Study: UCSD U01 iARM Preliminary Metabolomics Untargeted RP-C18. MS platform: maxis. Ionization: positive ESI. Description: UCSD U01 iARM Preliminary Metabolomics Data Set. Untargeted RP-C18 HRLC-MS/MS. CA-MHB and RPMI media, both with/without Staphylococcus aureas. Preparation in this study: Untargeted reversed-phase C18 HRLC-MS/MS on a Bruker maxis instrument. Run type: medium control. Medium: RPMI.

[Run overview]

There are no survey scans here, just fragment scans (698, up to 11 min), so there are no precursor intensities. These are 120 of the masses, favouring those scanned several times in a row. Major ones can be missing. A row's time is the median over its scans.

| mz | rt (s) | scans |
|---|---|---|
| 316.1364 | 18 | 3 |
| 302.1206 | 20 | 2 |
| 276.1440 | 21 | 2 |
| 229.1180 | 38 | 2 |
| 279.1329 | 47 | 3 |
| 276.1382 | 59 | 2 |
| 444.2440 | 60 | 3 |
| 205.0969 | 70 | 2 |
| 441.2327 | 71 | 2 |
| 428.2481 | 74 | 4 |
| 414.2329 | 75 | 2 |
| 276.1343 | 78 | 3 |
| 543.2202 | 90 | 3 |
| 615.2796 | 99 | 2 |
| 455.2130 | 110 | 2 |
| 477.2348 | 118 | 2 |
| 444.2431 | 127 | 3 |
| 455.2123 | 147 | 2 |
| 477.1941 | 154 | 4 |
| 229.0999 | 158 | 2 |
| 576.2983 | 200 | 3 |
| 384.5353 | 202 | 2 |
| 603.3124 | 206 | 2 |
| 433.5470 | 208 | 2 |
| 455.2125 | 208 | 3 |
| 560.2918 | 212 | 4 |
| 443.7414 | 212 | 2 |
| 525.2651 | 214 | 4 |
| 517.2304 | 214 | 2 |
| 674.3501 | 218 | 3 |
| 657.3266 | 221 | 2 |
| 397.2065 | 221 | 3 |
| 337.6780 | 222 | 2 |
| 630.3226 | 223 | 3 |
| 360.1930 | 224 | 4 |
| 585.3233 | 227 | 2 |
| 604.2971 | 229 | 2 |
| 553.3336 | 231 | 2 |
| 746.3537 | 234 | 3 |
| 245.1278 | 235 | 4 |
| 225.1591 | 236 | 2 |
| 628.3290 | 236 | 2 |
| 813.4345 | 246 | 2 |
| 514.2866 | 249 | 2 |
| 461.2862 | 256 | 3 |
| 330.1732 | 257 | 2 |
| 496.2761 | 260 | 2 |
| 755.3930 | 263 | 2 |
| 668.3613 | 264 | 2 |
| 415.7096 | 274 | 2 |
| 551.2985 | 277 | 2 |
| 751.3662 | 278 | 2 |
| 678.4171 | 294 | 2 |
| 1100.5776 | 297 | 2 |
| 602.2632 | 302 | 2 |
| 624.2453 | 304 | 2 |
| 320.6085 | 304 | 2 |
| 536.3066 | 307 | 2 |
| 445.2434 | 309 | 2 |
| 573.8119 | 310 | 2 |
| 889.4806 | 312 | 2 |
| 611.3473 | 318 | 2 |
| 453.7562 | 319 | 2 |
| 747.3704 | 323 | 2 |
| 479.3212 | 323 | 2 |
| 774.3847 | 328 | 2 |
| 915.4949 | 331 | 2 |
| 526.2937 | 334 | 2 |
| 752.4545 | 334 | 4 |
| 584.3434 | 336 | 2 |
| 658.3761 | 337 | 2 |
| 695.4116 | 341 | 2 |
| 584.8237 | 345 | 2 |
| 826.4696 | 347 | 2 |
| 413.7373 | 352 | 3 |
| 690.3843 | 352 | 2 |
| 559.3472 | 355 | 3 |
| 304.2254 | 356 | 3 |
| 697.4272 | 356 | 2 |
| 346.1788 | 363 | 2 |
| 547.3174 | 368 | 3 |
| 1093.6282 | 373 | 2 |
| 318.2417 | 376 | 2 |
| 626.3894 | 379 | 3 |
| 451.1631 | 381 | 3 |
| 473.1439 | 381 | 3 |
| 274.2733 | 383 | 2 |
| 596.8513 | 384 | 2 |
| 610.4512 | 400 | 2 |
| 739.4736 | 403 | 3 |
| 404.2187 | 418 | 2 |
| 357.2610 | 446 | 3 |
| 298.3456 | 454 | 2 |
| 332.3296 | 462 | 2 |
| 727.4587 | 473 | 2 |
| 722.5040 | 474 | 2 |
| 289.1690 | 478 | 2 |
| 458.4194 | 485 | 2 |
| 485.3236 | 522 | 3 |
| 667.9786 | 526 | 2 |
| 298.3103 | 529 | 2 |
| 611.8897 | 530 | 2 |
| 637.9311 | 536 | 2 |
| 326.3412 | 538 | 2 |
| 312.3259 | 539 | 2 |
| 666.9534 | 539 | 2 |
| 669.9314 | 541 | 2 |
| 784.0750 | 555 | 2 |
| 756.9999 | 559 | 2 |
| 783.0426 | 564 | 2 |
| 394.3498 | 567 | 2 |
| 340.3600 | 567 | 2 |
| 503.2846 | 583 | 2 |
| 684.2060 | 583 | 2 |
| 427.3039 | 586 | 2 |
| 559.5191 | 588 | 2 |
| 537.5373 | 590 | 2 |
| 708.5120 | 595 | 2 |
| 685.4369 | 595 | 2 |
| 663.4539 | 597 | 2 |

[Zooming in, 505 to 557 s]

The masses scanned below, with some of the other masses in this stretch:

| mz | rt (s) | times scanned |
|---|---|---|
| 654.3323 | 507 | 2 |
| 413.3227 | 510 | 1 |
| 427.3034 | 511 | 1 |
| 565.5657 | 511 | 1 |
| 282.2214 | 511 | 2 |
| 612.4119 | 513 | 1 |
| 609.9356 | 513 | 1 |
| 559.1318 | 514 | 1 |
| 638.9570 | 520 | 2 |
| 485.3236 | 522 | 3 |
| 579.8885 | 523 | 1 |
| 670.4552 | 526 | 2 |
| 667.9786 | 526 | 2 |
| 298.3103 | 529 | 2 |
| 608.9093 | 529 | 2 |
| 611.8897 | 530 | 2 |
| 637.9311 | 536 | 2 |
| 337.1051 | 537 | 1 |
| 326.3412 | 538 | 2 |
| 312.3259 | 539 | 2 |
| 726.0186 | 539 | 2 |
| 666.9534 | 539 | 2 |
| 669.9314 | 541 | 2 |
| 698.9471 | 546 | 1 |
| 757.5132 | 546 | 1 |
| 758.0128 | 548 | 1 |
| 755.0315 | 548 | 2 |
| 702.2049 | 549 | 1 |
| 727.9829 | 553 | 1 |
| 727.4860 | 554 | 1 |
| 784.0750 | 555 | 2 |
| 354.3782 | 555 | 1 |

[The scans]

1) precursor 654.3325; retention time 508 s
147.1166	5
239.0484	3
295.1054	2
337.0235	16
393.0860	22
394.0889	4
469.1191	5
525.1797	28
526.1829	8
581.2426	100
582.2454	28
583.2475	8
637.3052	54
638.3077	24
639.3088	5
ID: Precursor loses NH3 to 637.3052. Formula candidates: C42H44N3O4+, score 0.17; C36H48NO10+, score 0.12.

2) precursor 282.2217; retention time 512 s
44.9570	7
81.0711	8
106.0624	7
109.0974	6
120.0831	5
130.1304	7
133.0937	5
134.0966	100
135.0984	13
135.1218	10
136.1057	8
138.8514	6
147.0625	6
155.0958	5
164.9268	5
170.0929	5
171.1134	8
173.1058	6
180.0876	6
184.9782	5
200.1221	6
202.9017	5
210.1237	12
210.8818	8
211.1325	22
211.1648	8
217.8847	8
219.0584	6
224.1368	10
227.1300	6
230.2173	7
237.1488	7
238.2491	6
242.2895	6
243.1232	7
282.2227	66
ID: [M+H]+ of C20H27N; best candidate, uncertain: DBDPA, CC(C)(C)c1ccc(Nc2ccc(C(C)(C)C)cc2)cc1.
Chance of each structure for C20H27N [M+H]+:
  DBDPA, CC(C)(C)c1ccc(Nc2ccc(C(C)(C)C)cc2)cc1 (0.52)
  N-phenyl-4-(2,4,4-trimethylpentan-2-yl)aniline, CC(C)(C)CC(C)(C)c1ccc(Nc2ccccc2)cc1 (0.13)
  other (0.35)
Peak formulas, by exact mass:
  81.0711: C6H9+
  134.0966: C9H12N+
  282.2227: precursor

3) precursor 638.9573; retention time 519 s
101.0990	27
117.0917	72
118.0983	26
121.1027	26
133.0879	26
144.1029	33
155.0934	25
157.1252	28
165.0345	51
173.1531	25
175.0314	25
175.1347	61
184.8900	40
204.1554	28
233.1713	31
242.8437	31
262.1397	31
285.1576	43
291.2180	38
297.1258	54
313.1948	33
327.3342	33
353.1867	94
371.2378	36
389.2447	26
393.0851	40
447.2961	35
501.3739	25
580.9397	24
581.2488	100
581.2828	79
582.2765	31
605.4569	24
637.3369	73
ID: By mass alone: 121.1027 C9H13+, 118.0983 C4H12N3O+.

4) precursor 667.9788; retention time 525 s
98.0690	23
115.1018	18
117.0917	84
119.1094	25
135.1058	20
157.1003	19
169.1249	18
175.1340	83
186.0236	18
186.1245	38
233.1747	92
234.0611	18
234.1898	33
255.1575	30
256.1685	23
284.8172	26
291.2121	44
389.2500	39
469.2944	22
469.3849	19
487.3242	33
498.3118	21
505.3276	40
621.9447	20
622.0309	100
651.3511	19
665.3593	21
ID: Precursor loses C2H6O to 621.9447. By mass alone: 169.1249 C10H17O2+.

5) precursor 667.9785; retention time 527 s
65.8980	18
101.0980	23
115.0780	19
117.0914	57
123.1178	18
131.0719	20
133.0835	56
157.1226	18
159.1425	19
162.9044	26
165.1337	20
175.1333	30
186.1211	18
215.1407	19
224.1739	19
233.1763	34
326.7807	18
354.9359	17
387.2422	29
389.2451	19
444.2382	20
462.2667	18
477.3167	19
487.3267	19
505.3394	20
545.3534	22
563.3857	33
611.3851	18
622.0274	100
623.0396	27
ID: By mass alone: 123.1178 C9H15+, 101.0980 C6H13O+.

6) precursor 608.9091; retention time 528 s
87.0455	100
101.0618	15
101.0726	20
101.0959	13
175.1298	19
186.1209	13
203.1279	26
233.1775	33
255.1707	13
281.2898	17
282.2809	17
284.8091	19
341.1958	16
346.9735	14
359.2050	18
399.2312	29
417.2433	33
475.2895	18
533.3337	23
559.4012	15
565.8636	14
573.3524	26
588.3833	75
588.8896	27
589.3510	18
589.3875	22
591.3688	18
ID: Precursor loses C12H20O10 to 284.8091. By mass alone: 101.0726 C4H9N2O+, 101.0618 C5H9O2+, 87.0455 C4H7O2+.

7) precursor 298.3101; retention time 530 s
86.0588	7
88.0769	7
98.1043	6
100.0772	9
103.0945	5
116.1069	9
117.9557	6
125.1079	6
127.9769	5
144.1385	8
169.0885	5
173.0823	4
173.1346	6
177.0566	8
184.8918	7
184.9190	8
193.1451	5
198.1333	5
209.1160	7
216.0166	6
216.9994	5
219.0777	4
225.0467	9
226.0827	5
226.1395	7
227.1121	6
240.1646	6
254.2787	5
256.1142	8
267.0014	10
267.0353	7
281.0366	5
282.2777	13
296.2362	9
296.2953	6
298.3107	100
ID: Best ion formula, uncertain: C19H40NO+.

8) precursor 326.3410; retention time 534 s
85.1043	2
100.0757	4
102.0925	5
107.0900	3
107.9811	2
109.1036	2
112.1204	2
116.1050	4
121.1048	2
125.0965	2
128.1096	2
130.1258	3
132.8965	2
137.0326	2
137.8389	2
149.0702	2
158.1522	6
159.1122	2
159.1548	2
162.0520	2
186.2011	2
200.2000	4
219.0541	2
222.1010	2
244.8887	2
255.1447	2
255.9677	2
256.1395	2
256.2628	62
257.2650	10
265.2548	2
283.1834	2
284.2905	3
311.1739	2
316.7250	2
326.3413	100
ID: Tentatively amylamine-C16:0, CCCCCCCCCCCCCCCC(=O)NCCCCC or a related isomer (C21H43NO, [M+H]+). Likely class: Fatty Acyls.
Chance of each structure for C21H43NO [M+H]+:
  amylamine-C16:0, CCCCCCCCCCCCCCCC(=O)NCCCCC (0.21)
  other (0.79)
Peak formulas, by exact mass:
  100.0757: C5H10NO+
  102.0925: C5H12NO+
  200.2000: C12H26NO+
  256.2628: C16H34NO+ loss of C5H10
  326.3413: precursor

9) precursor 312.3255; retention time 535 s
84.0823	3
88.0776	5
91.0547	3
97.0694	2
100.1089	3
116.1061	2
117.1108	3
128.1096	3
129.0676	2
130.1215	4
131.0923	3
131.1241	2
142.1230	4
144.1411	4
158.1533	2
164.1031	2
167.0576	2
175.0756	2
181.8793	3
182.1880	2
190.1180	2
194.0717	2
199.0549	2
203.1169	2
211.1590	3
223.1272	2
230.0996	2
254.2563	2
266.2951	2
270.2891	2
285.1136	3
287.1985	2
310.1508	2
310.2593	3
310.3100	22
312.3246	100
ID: Best ion formula, uncertain: C20H42NO+.

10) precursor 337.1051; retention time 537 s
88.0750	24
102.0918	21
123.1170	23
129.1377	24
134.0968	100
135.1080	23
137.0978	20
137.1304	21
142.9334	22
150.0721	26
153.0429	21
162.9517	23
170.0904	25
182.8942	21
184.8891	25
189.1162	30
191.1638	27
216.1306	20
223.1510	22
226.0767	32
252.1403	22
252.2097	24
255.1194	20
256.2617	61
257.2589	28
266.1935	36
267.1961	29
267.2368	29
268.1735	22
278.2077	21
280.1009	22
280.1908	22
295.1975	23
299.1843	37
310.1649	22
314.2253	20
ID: By mass alone: 129.1377 C7H17N2+, 88.0750 C4H10NO+.

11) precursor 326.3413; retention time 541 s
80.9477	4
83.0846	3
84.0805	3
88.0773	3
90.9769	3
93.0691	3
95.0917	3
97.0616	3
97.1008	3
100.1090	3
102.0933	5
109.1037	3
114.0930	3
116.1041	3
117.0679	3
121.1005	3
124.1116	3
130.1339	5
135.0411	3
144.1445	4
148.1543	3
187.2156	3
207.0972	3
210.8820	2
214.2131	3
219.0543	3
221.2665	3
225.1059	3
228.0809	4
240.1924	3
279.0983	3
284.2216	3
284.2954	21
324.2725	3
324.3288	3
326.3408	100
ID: Ion formula C21H44NO+; adduct and structure open. This scan alone may not settle the call.

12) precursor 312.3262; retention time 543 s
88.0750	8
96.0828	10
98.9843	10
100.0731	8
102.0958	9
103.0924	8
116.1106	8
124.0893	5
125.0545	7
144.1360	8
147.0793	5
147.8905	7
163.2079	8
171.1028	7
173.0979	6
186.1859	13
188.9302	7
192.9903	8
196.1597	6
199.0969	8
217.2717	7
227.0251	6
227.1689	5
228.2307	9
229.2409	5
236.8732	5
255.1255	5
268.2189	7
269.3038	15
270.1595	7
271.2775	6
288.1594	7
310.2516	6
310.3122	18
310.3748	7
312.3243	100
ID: Best ion formula, uncertain: C20H42NO+.

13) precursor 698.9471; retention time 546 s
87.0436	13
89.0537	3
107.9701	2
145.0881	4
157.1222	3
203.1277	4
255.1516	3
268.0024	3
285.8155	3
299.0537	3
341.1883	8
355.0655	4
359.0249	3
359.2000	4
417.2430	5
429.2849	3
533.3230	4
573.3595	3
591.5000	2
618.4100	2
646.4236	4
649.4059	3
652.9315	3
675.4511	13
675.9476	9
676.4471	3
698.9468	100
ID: Reads as siloxane background ion. This scan alone may not settle the call.

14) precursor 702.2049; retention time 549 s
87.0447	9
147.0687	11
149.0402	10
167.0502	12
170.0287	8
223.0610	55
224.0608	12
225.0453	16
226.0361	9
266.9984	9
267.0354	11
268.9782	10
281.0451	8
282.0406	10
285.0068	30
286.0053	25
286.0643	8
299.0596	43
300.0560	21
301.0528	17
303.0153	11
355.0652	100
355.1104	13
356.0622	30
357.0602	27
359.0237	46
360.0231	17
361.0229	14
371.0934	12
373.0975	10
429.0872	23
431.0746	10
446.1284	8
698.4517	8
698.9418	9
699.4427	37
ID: Reads as siloxane background ion. This scan alone may not settle the call.

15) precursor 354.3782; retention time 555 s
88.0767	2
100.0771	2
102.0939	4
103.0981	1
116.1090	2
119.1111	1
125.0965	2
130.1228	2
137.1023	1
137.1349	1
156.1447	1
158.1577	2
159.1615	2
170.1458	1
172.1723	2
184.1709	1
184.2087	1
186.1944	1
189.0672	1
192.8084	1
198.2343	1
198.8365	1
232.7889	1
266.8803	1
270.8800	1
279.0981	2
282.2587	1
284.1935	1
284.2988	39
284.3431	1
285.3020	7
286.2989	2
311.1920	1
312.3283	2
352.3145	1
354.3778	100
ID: By mass alone: 88.0767 C4H10NO+.

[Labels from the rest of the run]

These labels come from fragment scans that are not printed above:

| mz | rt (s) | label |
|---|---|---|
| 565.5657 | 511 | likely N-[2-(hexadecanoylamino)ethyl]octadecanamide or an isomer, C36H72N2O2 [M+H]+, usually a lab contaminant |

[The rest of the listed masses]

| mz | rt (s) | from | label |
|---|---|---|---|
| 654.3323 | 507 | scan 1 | not assigned |
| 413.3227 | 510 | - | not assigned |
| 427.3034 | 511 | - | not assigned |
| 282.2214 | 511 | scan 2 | tentatively DBDPA, C20H27N [M+H]+, usually a lab contaminant |
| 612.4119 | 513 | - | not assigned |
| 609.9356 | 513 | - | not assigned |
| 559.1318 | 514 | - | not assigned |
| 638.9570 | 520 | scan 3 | not assigned |
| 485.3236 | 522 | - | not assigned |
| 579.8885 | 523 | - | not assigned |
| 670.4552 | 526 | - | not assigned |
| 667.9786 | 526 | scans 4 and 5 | not assigned |
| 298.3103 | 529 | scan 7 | tentatively C19H40NO+ |
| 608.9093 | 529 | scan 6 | not assigned |
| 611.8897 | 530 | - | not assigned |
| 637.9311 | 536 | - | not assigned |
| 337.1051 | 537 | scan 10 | not assigned |
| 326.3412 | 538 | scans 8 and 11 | tentatively amylamine-C16:0 or an isomer, C21H43NO [M+H]+, usually a lab contaminant |
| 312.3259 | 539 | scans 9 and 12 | tentatively C20H42NO+ |
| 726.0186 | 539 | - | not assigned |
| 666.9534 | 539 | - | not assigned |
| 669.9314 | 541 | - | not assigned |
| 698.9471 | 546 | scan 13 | probably a siloxane background ion |
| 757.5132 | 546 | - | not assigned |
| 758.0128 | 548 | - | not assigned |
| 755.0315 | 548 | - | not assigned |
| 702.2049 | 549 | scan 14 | probably a siloxane background ion |
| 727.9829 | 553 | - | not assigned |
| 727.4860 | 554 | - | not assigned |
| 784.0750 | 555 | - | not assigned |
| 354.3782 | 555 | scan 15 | not assigned |